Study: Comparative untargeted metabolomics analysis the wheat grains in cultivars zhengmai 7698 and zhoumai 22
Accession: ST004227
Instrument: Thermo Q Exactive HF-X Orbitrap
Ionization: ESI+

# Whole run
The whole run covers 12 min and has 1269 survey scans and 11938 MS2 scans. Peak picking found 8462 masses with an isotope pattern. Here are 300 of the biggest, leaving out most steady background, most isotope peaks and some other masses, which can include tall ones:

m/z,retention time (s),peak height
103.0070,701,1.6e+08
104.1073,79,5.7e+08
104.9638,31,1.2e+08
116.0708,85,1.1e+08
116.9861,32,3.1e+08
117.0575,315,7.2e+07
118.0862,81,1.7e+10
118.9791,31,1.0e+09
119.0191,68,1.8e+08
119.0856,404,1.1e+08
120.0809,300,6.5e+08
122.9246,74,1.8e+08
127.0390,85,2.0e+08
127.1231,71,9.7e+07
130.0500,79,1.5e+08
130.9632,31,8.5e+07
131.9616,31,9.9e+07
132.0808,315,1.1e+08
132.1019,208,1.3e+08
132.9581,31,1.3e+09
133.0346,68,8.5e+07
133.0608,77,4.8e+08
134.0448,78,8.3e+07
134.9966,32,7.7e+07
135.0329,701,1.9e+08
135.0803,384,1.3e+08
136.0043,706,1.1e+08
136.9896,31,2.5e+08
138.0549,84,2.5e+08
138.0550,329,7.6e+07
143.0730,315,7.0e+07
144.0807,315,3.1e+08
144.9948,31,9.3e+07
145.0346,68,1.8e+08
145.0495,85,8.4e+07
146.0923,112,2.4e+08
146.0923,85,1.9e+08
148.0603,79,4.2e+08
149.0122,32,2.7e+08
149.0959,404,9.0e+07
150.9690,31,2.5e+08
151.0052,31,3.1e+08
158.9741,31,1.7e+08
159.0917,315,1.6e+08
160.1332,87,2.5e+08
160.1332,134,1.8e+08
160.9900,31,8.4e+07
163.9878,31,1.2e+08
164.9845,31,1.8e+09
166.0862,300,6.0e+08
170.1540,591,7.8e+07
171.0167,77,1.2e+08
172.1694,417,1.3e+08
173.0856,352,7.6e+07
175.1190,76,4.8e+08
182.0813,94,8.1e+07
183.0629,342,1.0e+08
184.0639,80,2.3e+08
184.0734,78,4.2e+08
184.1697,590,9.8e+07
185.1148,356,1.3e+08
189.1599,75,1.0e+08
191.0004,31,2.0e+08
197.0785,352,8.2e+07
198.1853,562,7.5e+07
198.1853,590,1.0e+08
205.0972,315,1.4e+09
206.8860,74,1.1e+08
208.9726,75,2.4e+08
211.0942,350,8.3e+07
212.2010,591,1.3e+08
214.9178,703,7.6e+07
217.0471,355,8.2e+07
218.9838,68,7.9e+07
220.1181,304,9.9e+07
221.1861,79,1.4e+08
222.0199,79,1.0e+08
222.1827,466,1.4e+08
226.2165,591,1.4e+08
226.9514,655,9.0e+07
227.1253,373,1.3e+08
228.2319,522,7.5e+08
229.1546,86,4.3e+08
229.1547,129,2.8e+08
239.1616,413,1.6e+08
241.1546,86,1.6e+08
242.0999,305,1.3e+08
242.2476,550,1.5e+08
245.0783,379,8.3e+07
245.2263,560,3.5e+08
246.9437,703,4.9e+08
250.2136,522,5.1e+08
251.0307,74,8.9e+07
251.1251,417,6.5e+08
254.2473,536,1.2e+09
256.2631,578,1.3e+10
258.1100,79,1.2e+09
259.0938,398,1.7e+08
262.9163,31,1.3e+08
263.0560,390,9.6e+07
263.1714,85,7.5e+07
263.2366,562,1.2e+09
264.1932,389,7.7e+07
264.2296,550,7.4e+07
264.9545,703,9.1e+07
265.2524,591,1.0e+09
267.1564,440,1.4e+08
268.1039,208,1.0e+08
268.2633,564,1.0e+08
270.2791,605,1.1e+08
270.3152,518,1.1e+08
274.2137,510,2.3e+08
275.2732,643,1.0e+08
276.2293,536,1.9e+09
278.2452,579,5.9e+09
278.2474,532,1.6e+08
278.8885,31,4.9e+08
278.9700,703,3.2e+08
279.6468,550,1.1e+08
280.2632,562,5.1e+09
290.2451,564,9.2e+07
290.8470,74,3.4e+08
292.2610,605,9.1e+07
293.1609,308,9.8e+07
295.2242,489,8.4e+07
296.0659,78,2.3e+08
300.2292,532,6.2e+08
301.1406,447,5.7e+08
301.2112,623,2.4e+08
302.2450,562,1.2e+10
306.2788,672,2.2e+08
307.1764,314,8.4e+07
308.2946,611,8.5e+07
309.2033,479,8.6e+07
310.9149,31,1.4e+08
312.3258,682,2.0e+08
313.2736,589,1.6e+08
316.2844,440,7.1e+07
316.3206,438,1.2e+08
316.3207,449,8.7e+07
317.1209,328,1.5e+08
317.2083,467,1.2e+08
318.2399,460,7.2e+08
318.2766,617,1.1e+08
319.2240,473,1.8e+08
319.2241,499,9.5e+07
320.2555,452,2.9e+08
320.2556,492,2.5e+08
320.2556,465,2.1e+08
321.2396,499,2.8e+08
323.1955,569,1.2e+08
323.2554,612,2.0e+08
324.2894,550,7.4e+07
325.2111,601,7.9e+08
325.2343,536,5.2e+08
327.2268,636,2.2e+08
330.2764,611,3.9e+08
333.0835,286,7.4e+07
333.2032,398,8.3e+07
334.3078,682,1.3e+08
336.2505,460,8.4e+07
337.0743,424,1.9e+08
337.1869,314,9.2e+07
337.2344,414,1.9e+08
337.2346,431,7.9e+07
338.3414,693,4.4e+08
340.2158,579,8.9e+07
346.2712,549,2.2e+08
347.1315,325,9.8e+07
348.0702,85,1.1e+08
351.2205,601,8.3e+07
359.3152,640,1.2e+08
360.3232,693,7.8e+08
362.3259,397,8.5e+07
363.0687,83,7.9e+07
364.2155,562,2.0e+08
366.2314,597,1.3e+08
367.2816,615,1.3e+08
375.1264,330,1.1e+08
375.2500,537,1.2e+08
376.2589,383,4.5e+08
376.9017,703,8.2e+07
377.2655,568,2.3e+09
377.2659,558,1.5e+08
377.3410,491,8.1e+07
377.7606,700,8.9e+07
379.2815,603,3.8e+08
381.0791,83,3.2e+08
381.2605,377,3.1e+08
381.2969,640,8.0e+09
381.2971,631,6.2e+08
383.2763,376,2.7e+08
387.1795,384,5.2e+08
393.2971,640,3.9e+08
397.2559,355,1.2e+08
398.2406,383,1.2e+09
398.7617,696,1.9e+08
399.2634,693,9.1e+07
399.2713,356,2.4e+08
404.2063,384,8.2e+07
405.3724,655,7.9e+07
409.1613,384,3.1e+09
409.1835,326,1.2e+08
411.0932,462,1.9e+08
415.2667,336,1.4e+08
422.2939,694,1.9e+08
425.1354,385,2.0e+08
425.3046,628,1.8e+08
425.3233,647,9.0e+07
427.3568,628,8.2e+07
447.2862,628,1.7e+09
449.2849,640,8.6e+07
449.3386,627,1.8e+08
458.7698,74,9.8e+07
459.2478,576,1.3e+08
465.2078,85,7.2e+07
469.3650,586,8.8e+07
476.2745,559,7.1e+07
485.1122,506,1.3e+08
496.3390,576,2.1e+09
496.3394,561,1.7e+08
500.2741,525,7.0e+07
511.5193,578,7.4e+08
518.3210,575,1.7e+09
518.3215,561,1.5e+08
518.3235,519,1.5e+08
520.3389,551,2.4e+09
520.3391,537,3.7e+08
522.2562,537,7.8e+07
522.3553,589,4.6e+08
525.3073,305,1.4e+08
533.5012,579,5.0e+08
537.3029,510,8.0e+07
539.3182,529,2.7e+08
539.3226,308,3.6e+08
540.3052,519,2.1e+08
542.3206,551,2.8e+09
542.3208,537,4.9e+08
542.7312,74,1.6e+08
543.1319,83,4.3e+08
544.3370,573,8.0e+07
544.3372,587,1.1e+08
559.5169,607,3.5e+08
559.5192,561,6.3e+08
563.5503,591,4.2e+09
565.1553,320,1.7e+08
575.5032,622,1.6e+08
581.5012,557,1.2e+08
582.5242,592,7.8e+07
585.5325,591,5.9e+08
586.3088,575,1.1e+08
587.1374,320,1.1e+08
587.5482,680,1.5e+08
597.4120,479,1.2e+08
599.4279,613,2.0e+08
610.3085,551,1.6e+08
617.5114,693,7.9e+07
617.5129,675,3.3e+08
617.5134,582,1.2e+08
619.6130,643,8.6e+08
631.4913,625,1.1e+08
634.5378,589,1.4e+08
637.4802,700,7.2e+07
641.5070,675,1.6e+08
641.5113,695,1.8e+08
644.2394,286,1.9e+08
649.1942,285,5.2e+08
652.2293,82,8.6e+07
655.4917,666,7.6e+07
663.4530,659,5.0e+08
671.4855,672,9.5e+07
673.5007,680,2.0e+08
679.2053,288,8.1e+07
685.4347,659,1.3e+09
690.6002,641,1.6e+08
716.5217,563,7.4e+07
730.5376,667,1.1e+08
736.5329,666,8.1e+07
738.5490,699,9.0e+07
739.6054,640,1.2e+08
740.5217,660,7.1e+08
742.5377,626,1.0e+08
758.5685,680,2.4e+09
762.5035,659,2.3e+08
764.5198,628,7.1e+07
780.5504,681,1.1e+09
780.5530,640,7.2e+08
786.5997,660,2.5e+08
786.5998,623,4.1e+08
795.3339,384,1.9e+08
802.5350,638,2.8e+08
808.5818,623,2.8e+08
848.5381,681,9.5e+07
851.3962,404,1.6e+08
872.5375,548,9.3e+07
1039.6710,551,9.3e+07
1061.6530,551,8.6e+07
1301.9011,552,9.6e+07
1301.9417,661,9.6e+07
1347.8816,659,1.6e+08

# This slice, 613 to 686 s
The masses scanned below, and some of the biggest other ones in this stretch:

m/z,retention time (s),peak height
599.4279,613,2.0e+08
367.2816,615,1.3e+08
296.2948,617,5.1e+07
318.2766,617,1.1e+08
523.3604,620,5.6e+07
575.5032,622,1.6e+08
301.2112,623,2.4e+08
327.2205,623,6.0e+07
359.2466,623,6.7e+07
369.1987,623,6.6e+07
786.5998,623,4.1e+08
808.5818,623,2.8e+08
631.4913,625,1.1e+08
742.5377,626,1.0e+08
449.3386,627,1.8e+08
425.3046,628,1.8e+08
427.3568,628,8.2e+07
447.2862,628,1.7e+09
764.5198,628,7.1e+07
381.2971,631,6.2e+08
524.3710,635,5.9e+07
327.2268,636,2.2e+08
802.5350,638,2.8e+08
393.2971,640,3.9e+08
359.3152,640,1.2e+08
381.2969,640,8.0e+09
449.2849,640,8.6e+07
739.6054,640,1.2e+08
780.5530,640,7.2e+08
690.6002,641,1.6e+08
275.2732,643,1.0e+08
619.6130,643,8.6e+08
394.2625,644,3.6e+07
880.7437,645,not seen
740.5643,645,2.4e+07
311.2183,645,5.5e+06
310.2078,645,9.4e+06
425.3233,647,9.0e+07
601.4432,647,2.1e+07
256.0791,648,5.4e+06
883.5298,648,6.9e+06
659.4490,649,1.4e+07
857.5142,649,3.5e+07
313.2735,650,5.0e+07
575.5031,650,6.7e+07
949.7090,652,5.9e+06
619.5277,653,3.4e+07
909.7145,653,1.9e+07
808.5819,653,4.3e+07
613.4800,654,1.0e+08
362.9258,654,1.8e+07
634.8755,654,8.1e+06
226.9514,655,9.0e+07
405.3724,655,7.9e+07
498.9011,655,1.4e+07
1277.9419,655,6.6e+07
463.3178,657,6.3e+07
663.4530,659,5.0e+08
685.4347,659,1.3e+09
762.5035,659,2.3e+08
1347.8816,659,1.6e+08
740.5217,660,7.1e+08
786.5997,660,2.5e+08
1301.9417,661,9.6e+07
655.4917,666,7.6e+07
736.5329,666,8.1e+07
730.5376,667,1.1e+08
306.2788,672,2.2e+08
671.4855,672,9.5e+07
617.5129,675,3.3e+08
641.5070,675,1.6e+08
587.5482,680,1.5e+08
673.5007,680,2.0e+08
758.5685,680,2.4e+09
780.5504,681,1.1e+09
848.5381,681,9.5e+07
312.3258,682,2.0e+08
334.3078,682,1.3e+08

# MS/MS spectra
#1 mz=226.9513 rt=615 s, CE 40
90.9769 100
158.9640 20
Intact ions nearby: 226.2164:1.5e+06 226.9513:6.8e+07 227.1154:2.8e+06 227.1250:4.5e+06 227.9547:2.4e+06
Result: Reads as salt cluster ion. Confidence 0.97.

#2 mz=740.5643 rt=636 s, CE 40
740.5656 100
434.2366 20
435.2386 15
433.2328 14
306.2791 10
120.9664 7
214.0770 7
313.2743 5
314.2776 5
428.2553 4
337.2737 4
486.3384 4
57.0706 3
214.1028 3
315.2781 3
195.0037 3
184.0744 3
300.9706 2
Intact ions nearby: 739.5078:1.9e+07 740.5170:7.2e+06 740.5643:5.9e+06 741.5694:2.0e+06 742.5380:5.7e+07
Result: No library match. No confident formula. Small ions: 57.0706 C4H9+. The spectrum may be mixed.

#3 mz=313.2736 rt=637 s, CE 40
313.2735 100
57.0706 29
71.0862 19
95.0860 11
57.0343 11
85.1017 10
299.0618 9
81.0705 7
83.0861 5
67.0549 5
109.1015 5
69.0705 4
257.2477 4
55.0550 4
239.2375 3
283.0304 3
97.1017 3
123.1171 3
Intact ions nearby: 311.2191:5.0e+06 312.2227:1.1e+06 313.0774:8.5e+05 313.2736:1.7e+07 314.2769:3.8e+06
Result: The ion is C19H37O3+. Confidence 1.00. Likely class: Glycerolipids. May be an in-source fragment.
Annotated peaks: 313.2735: precursor; 257.2477: C16H33O2+ (C3H4O lost); 239.2375: C16H31O+ (C3H6O2 lost); 123.1171: C9H15+; 109.1015: C8H13+; 97.1017: C7H13+; 95.0860: C7H11+; 85.1017: C6H13+; 83.0861: C6H11+; 81.0705: C6H9+; 71.0862: C5H11+; 69.0705: C5H9+; 67.0549: C5H7+; 57.0706: C4H9+; 57.0343: C3H5O+; 55.0550: C4H7+

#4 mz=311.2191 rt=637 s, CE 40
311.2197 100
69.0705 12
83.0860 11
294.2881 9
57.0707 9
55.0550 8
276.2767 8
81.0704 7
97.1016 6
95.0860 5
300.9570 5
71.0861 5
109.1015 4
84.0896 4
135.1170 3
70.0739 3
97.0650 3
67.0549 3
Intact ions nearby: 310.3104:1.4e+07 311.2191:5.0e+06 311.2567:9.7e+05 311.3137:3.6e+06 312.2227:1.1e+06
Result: Tentative composition C16H32NaO4+. Confidence 0.76. The spectrum may be mixed.
Annotated peaks: 311.2197: precursor; 135.1170: C10H15+; 109.1015: C8H13+; 97.1016: C7H13+; 97.0650: C6H9O+; 95.0860: C7H11+; 83.0860: C6H11+; 81.0704: C6H9+; 71.0861: C5H11+; 69.0705: C5H9+; 67.0549: C5H7+; 57.0707: C4H9+; 55.0550: C4H7+

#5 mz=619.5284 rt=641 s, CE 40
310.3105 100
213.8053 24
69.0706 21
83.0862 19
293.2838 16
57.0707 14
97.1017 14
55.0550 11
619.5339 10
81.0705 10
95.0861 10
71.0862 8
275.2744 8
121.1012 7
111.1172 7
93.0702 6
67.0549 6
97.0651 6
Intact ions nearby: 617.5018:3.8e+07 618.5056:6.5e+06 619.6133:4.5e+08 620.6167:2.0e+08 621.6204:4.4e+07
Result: Tentative composition C39H71O5+. This ion alone may not settle the call. Much of the strong signal is not assigned to this ion. The spectrum may be mixed.

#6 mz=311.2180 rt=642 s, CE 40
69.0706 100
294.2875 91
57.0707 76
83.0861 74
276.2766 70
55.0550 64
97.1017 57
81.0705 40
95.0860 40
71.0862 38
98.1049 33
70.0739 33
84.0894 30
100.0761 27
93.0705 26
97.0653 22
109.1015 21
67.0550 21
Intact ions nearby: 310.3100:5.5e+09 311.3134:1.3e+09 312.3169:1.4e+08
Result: Tentative composition C16H32NaO4+. Confidence 0.76. The spectrum may be mixed.
Annotated peaks: 109.1015: C8H13+; 97.1017: C7H13+; 97.0653: C6H9O+; 95.0860: C7H11+; 93.0705: C7H9+; 83.0861: C6H11+; 81.0705: C6H9+; 71.0862: C5H11+; 69.0706: C5H9+; 67.0550: C5H7+; 57.0707: C4H9+; 55.0550: C4H7+

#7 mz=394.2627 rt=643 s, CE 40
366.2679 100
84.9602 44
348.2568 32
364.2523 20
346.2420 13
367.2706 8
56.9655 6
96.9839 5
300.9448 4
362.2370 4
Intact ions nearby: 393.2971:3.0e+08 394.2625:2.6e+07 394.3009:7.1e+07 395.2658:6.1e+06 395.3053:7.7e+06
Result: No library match. No confident formula. Mass differences fit CO to 366.2679, CH2O2 to 348.2568. The spectrum may be mixed.

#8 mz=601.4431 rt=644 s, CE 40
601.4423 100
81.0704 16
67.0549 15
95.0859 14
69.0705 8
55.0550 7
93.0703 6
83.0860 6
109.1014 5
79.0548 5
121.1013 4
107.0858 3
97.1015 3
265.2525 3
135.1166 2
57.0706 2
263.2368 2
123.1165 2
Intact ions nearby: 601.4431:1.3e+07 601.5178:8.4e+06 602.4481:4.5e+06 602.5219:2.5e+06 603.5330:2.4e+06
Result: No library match. Tentative formulas, best first: C37H61O6+ 0.29. Small ions: 135.1166 C10H15+, 123.1165 C9H15+, 121.1013 C9H13+, 109.1014 C8H13+, 107.0858 C8H11+, 97.1015 C7H13+, 95.0859 C7H11+, 93.0703 C7H9+, 83.0860 C6H11+, 81.0704 C6H9+, 79.0548 C6H7+, 69.0705 C5H9+, 67.0549 C5H7+, 57.0706 C4H9+, 55.0550 C4H7+.

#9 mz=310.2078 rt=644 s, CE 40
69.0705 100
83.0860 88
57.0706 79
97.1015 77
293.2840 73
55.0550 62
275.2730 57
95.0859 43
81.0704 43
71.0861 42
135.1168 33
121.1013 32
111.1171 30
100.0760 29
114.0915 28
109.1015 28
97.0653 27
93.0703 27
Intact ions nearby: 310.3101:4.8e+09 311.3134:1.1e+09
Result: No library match. No confident formula. Small ions: 109.1015 C8H13+, 100.0760 C5H10NO+, 97.1015 C7H13+, 97.0653 C6H9O+, 95.0859 C7H11+, 93.0703 C7H9+, 83.0860 C6H11+, 81.0704 C6H9+, 71.0861 C5H11+, 69.0705 C5H9+, 57.0706 C4H9+, 55.0550 C4H7+. The spectrum may be mixed.

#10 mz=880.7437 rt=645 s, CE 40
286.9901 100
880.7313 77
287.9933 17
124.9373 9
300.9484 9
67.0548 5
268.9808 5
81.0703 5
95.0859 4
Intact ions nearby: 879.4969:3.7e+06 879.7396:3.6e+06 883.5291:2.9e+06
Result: Tentative composition C55H100NaO6+. The selected precursor is its M+1 isotope peak.

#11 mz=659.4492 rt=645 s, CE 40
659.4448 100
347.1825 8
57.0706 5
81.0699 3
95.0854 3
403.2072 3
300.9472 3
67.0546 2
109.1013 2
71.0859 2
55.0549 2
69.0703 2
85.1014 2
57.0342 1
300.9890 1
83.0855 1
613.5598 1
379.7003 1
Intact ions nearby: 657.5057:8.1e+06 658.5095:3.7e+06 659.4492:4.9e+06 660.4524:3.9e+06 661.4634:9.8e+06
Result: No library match. No confident formula. Small ions: 109.1013 C8H13+, 95.0854 C7H11+, 85.1014 C6H13+, 83.0855 C6H11+, 81.0699 C6H9+, 71.0859 C5H11+, 69.0703 C5H9+, 67.0546 C5H7+, 57.0706 C4H9+, 57.0342 C3H5O+, 55.0549 C4H7+.

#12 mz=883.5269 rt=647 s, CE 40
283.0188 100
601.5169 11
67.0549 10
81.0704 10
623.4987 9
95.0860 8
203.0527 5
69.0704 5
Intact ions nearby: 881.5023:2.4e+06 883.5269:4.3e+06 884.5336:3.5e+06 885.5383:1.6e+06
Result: [M+Na]+ of PI 36:3, C45H81O13P. Confidence 0.96.
Annotated peaks: 601.5169: C37H70NaO4+; 283.0188: C6H13NaO9P+; 203.0527: C6H12NaO6+; 95.0860: C7H11+; 81.0704: C6H9+; 69.0704: C5H9+; 67.0549: C5H7+

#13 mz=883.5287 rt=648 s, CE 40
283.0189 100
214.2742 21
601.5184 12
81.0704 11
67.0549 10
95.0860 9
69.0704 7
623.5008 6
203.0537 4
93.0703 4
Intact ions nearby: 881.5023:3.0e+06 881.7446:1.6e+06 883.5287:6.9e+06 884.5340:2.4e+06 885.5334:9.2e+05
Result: [M+Na]+ of PI 36:3, C45H81O13P. Confidence 0.95.
Annotated peaks: 283.0189: C6H13NaO9P+; 203.0537: C6H12NaO6+; 95.0860: C7H11+; 93.0703: C7H9+; 81.0704: C6H9+; 69.0704: C5H9+; 67.0549: C5H7+

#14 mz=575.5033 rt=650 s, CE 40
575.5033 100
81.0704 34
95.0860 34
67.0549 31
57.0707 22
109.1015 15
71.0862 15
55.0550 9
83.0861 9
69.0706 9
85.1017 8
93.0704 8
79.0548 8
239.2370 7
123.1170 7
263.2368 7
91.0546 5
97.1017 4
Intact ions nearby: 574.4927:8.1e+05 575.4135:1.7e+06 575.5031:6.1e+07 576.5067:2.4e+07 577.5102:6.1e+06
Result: Likely formula C37H68O5 ([M+H-H2O]+, ion C37H67O4+). Confidence 0.95. Likely class: Glycerolipids.
Annotated peaks: 575.5033: precursor; 263.2368: C18H31O+; 239.2370: C16H31O+; 123.1170: C9H15+; 109.1015: C8H13+; 97.1017: C7H13+; 95.0860: C7H11+; 93.0704: C7H9+; 91.0546: C7H7+; 85.1017: C6H13+; 83.0861: C6H11+; 81.0704: C6H9+; 79.0548: C6H7+; 71.0862: C5H11+; 69.0706: C5H9+; 67.0549: C5H7+; 57.0707: C4H9+; 55.0550: C4H7+

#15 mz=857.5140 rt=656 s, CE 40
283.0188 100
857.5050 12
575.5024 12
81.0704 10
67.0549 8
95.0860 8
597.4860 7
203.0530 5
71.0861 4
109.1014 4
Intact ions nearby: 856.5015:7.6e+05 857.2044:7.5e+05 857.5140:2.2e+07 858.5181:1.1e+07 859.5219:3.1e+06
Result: Likely formula C43H79O13P ([M+Na]+, ion C43H79NaO13P+). Confidence 0.98.
Annotated peaks: 283.0188: C6H13NaO9P+; 203.0530: C6H12NaO6+; 109.1014: C8H13+; 95.0860: C7H11+; 81.0704: C6H9+; 71.0861: C5H11+; 67.0549: C5H7+

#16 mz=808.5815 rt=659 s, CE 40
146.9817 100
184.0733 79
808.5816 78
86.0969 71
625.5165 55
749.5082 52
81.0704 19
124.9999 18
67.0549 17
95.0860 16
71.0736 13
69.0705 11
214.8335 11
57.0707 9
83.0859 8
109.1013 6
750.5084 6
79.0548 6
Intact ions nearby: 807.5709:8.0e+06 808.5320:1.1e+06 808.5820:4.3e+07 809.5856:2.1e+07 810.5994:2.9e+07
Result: Tentative composition C44H84NNaO8P+. Confidence 0.77. Likely class: Glycerophospholipids.
Annotated peaks: 808.5816: precursor; 750.5084: C40H74NNaO8P+ (C4H10 lost); 749.5082: C41H75NaO8P+ (C3H9N lost); 146.9817: C2H5NaO4P+; 109.1013: C8H13+; 95.0860: C7H11+; 86.0969: C5H12N+; 83.0859: C6H11+; 81.0704: C6H9+; 79.0548: C6H7+; 69.0705: C5H9+; 67.0549: C5H7+; 57.0707: C4H9+

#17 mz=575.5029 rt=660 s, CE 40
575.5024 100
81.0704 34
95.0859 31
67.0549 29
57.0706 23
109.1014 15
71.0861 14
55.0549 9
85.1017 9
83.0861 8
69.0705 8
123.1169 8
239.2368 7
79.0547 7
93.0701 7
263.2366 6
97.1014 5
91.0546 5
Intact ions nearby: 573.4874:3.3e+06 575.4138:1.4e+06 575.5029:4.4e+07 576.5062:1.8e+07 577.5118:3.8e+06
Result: Elutes with scan 15, which has this ion among its fragments, so it may be a piece formed before the scan. Going by this scan only: The ion is C37H67O4+. Confidence 1.00. Likely class: Glycerolipids.
Annotated peaks: 575.5024: precursor; 263.2366: C18H31O+; 239.2368: C16H31O+; 123.1169: C9H15+; 109.1014: C8H13+; 97.1014: C7H13+; 95.0859: C7H11+; 93.0701: C7H9+; 91.0546: C7H7+; 85.1017: C6H13+; 83.0861: C6H11+; 81.0704: C6H9+; 79.0547: C6H7+; 71.0861: C5H11+; 69.0705: C5H9+; 67.0549: C5H7+; 57.0706: C4H9+; 55.0549: C4H7+

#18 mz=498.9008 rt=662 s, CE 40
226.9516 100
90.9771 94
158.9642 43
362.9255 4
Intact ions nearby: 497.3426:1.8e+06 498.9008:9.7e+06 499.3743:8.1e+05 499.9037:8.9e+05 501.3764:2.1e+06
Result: Reads as salt cluster ion. Confidence 0.96.

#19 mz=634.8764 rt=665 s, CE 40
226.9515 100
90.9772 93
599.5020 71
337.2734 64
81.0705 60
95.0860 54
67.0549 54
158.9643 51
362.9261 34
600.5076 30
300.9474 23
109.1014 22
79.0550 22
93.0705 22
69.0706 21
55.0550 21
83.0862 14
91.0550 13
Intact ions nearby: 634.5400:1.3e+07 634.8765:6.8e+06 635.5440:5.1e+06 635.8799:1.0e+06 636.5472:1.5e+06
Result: Reads as salt cluster ion. This scan alone may not settle the call. Confidence 0.78. The spectrum may be mixed.

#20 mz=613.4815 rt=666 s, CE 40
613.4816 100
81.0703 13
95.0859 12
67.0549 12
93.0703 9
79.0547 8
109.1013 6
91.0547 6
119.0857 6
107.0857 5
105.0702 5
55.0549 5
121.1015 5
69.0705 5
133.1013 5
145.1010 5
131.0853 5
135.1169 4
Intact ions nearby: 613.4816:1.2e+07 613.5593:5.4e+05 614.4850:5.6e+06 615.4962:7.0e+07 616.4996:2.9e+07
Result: Likely formula C39H64O5 ([M+H]+, ion C39H65O5+). Confidence 0.97. Likely class: Glycerolipids.
Annotated peaks: 613.4816: precursor; 145.1010: C11H13+; 135.1169: C10H15+; 133.1013: C10H13+; 131.0853: C10H11+; 121.1015: C9H13+; 119.0857: C9H11+; 109.1013: C8H13+; 107.0857: C8H11+; 105.0702: C8H9+; 95.0859: C7H11+; 93.0703: C7H9+; 91.0547: C7H7+; 81.0703: C6H9+; 79.0547: C6H7+; 69.0705: C5H9+; 67.0549: C5H7+; 55.0549: C4H7+

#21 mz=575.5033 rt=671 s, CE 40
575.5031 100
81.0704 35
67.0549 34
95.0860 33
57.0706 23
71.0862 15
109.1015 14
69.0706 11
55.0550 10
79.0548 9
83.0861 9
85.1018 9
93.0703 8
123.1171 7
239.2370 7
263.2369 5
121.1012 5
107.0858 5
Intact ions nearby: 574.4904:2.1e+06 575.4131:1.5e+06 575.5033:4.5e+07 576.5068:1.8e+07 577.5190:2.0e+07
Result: This mass peaks at the same time as that of scan 15, whose fragments include this mass, so it may be a piece broken off in the ion source. Without that clue: The ion is C37H67O4+. Confidence 1.00. Likely class: Glycerolipids.
Annotated peaks: 575.5031: precursor; 263.2369: C18H31O+; 239.2370: C16H31O+; 123.1171: C9H15+; 121.1012: C9H13+; 109.1015: C8H13+; 107.0858: C8H11+; 95.0860: C7H11+; 93.0703: C7H9+; 85.1018: C6H13+; 83.0861: C6H11+; 81.0704: C6H9+; 79.0548: C6H7+; 71.0862: C5H11+; 69.0706: C5H9+; 67.0549: C5H7+; 57.0706: C4H9+; 55.0550: C4H7+

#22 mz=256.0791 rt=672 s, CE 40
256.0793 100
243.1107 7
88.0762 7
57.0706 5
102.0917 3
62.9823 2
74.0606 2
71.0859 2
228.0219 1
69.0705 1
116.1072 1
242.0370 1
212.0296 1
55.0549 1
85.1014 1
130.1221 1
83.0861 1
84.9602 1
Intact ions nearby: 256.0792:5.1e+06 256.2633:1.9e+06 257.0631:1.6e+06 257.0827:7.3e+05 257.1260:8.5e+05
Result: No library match. No confident formula. Small ions: 102.0917 C5H12NO+, 88.0762 C4H10NO+, 74.0606 C3H8NO+, 71.0859 C5H11+, 69.0705 C5H9+, 57.0706 C4H9+, 55.0549 C4H7+.

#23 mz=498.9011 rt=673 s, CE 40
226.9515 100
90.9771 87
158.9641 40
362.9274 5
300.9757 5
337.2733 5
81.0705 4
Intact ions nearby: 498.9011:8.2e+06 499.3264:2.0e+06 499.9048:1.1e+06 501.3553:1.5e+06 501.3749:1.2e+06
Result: Reads as salt cluster ion. Confidence 0.96.

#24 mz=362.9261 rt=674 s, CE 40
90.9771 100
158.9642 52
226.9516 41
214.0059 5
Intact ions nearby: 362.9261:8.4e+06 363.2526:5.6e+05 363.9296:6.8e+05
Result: Reads as salt cluster ion. Confidence 0.80.

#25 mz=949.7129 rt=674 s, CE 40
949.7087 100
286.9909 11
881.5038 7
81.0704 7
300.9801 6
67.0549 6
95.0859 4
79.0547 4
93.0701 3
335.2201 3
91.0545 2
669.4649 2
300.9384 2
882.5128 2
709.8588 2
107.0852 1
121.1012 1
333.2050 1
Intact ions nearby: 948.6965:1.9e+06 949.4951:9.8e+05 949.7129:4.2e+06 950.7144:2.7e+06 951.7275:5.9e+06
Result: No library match. No confident formula. Small ions: 121.1012 C9H13+, 107.0852 C8H11+, 95.0859 C7H11+, 93.0701 C7H9+, 91.0545 C7H7+, 81.0704 C6H9+, 79.0547 C6H7+, 67.0549 C5H7+. Often a marker: 91.0545 (benzyl or tropylium); isomers are possible.

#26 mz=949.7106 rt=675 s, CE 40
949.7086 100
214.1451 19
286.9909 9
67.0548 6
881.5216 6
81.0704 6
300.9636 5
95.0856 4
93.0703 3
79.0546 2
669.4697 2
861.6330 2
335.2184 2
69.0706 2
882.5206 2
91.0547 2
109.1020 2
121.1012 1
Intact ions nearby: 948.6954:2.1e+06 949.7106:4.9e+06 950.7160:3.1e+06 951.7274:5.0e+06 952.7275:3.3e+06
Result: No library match. No confident formula. Small ions: 121.1012 C9H13+, 109.1020 C8H13+, 95.0856 C7H11+, 93.0703 C7H9+, 91.0547 C7H7+, 81.0704 C6H9+, 79.0546 C6H7+, 69.0706 C5H9+, 67.0548 C5H7+.

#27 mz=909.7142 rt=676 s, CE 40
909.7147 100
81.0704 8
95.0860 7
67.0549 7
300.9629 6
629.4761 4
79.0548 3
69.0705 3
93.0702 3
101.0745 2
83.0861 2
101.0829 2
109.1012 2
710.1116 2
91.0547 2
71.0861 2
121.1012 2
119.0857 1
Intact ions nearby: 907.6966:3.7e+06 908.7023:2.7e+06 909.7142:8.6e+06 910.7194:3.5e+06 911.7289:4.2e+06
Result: Tentative composition C55H98NaO8+.
Annotated peaks: 909.7147: precursor; 121.1012: C9H13+; 119.0857: C9H11+; 109.1012: C8H13+; 95.0860: C7H11+; 93.0702: C7H9+; 91.0547: C7H7+; 83.0861: C6H11+; 81.0704: C6H9+; 79.0548: C6H7+; 71.0861: C5H11+; 69.0705: C5H9+; 67.0549: C5H7+

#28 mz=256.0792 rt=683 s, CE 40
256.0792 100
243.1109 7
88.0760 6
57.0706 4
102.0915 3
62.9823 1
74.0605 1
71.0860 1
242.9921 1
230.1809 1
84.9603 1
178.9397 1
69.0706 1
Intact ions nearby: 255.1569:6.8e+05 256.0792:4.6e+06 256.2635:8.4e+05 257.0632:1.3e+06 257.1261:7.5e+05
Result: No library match. No confident formula. Small ions: 88.0760 C4H10NO+, 74.0605 C3H8NO+, 71.0860 C5H11+, 69.0706 C5H9+, 57.0706 C4H9+.

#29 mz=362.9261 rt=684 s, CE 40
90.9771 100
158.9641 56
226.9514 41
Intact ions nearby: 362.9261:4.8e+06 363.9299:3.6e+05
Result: Reads as salt cluster ion. Confidence 0.80.

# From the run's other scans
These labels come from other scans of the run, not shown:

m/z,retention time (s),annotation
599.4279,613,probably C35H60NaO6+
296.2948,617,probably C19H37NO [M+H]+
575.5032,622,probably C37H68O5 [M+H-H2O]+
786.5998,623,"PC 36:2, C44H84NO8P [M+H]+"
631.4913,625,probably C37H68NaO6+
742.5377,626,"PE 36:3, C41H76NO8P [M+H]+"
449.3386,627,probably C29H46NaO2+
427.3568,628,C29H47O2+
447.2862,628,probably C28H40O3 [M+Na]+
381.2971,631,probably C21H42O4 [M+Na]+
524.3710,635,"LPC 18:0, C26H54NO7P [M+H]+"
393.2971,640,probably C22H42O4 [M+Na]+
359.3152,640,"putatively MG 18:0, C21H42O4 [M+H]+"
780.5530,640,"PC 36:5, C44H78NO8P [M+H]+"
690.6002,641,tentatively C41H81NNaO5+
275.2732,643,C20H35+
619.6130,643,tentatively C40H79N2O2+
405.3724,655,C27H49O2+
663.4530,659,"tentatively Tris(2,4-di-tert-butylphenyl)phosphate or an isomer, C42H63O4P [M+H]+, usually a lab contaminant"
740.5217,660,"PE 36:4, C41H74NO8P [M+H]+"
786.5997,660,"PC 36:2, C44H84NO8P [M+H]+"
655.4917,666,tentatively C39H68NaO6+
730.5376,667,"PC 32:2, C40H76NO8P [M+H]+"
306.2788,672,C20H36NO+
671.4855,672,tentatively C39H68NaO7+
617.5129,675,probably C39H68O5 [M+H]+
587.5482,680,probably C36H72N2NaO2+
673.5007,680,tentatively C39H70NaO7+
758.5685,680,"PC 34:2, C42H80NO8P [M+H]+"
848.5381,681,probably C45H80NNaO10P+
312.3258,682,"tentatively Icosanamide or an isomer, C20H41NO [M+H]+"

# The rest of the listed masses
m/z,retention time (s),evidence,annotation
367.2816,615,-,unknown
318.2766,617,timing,probably [M+Na]+ of the molecule that gives 296.2948 (C19H37NO)
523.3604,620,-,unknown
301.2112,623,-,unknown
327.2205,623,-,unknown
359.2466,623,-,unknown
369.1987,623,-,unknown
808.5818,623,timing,probably [M+Na]+ of the molecule that gives 786.5998 (PC 36:2)
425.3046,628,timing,probably [M+H]+ of the molecule that gives 447.2862 (C28H40O3)
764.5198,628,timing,probably [M+Na]+ of the molecule that gives 742.5377 (PE 36:3)
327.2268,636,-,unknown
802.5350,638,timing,probably [M+Na]+ of the molecule that gives 780.5530 (PC 36:5)
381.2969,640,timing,probably [M+Na]+ of the molecule that gives 359.3152 (putatively MG 18:0)
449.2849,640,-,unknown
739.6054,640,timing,probably [2M+Na]+ of the molecule that gives 359.3152 (putatively MG 18:0)
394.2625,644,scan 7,unknown
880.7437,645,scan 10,"perhaps an isotope peak of C55H100NaO6+ (not in the survey scan, so doubtful)"
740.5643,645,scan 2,unknown
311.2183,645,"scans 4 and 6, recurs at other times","tentatively C16H32NaO4+ (the spectrum may be mixed) (perhaps background, or a peak's tail)"
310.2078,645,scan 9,unknown
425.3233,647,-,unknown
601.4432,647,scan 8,unknown
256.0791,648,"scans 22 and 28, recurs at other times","unknown (perhaps background, or a peak's tail)"
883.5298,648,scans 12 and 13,"PI 36:3, C45H81O13P [M+Na]+"
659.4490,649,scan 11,unknown
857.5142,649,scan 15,probably C43H79O13P [M+Na]+
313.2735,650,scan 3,C19H37O3+
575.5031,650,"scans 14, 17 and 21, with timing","C37H67O4+, probably an in-source fragment of the molecule that gives 857.5142 (C43H79O13P)"
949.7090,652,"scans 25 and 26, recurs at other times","unknown (perhaps background, or a peak's tail)"
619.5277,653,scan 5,tentatively C39H71O5+ (the spectrum may be mixed)
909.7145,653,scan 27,tentatively C55H98NaO8+
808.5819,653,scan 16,tentatively C44H84NNaO8P+
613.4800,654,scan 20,probably C39H64O5 [M+H]+
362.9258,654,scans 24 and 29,probably a salt cluster ion
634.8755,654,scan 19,probably a salt cluster ion
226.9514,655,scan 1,probably a salt cluster ion
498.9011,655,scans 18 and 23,probably a salt cluster ion
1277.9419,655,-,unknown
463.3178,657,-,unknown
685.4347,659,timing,"probably [M+Na]+ of the molecule that gives 663.4530 (tentatively Tris(2,4-di-tert-butylphenyl)phosphate or an isomer), usually a lab contaminant"
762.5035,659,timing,probably [M+Na]+ of the molecule that gives 740.5217 (PE 36:4)
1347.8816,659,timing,"probably [2M+Na]+ of the molecule that gives 663.4530 (tentatively Tris(2,4-di-tert-butylphenyl)phosphate or an isomer), usually a lab contaminant"
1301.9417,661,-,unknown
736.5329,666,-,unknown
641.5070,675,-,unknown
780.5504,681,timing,probably [M+Na]+ of the molecule that gives 758.5685 (PC 34:2)
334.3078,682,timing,probably [M+Na]+ of the molecule that gives 312.3258 (tentatively Icosanamide or an isomer)

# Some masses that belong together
- At 617 s, 2 masses probably come from one molecule, C19H37NO: 296.2948 [M+H]+ and 318.2766 [M+Na]+.
- At 623 s, 2 masses probably come from one molecule, PC 36:2 (C44H84NO8P): 786.5998 [M+H]+ and 808.5818 [M+Na]+.
- At 626 s, 2 masses probably come from one molecule, PE 36:3 (C41H76NO8P): 742.5377 [M+H]+ and 764.5198 [M+Na]+.
- At 628 s, 2 masses probably come from one molecule, C28H40O3: 447.2862 [M+Na]+ and 425.3046 [M+H]+.
- At 640 s, 2 masses probably come from one molecule, PC 36:5 (C44H78NO8P): 780.5530 [M+H]+ and 802.5350 [M+Na]+.
- At 640 s, 3 masses probably come from one molecule, putatively MG 18:0 (C21H42O4): 359.3152 [M+H]+, 381.2969 [M+Na]+ and 739.6054 [2M+Na]+.
- At 649 s, 2 masses probably come from one molecule, C43H79O13P: 857.5142 [M+Na]+ and 575.5031 fragment.
- At 659 s, 3 masses probably come from one molecule, tentatively Tris(2,4-di-tert-butylphenyl)phosphate or an isomer (C42H63O4P), usually a lab contaminant: 663.4530 [M+H]+, 685.4347 [M+Na]+ and 1347.8816 [2M+Na]+.
- At 660 s, 2 masses probably come from one molecule, PE 36:4 (C41H74NO8P): 740.5217 [M+H]+ and 762.5035 [M+Na]+.
- At 680 s, 2 masses probably come from one molecule, PC 34:2 (C42H80NO8P): 758.5685 [M+H]+ and 780.5504 [M+Na]+.
- At 682 s, 2 masses probably come from one molecule, tentatively Icosanamide or an isomer (C20H41NO): 312.3258 [M+H]+ and 334.3078 [M+Na]+.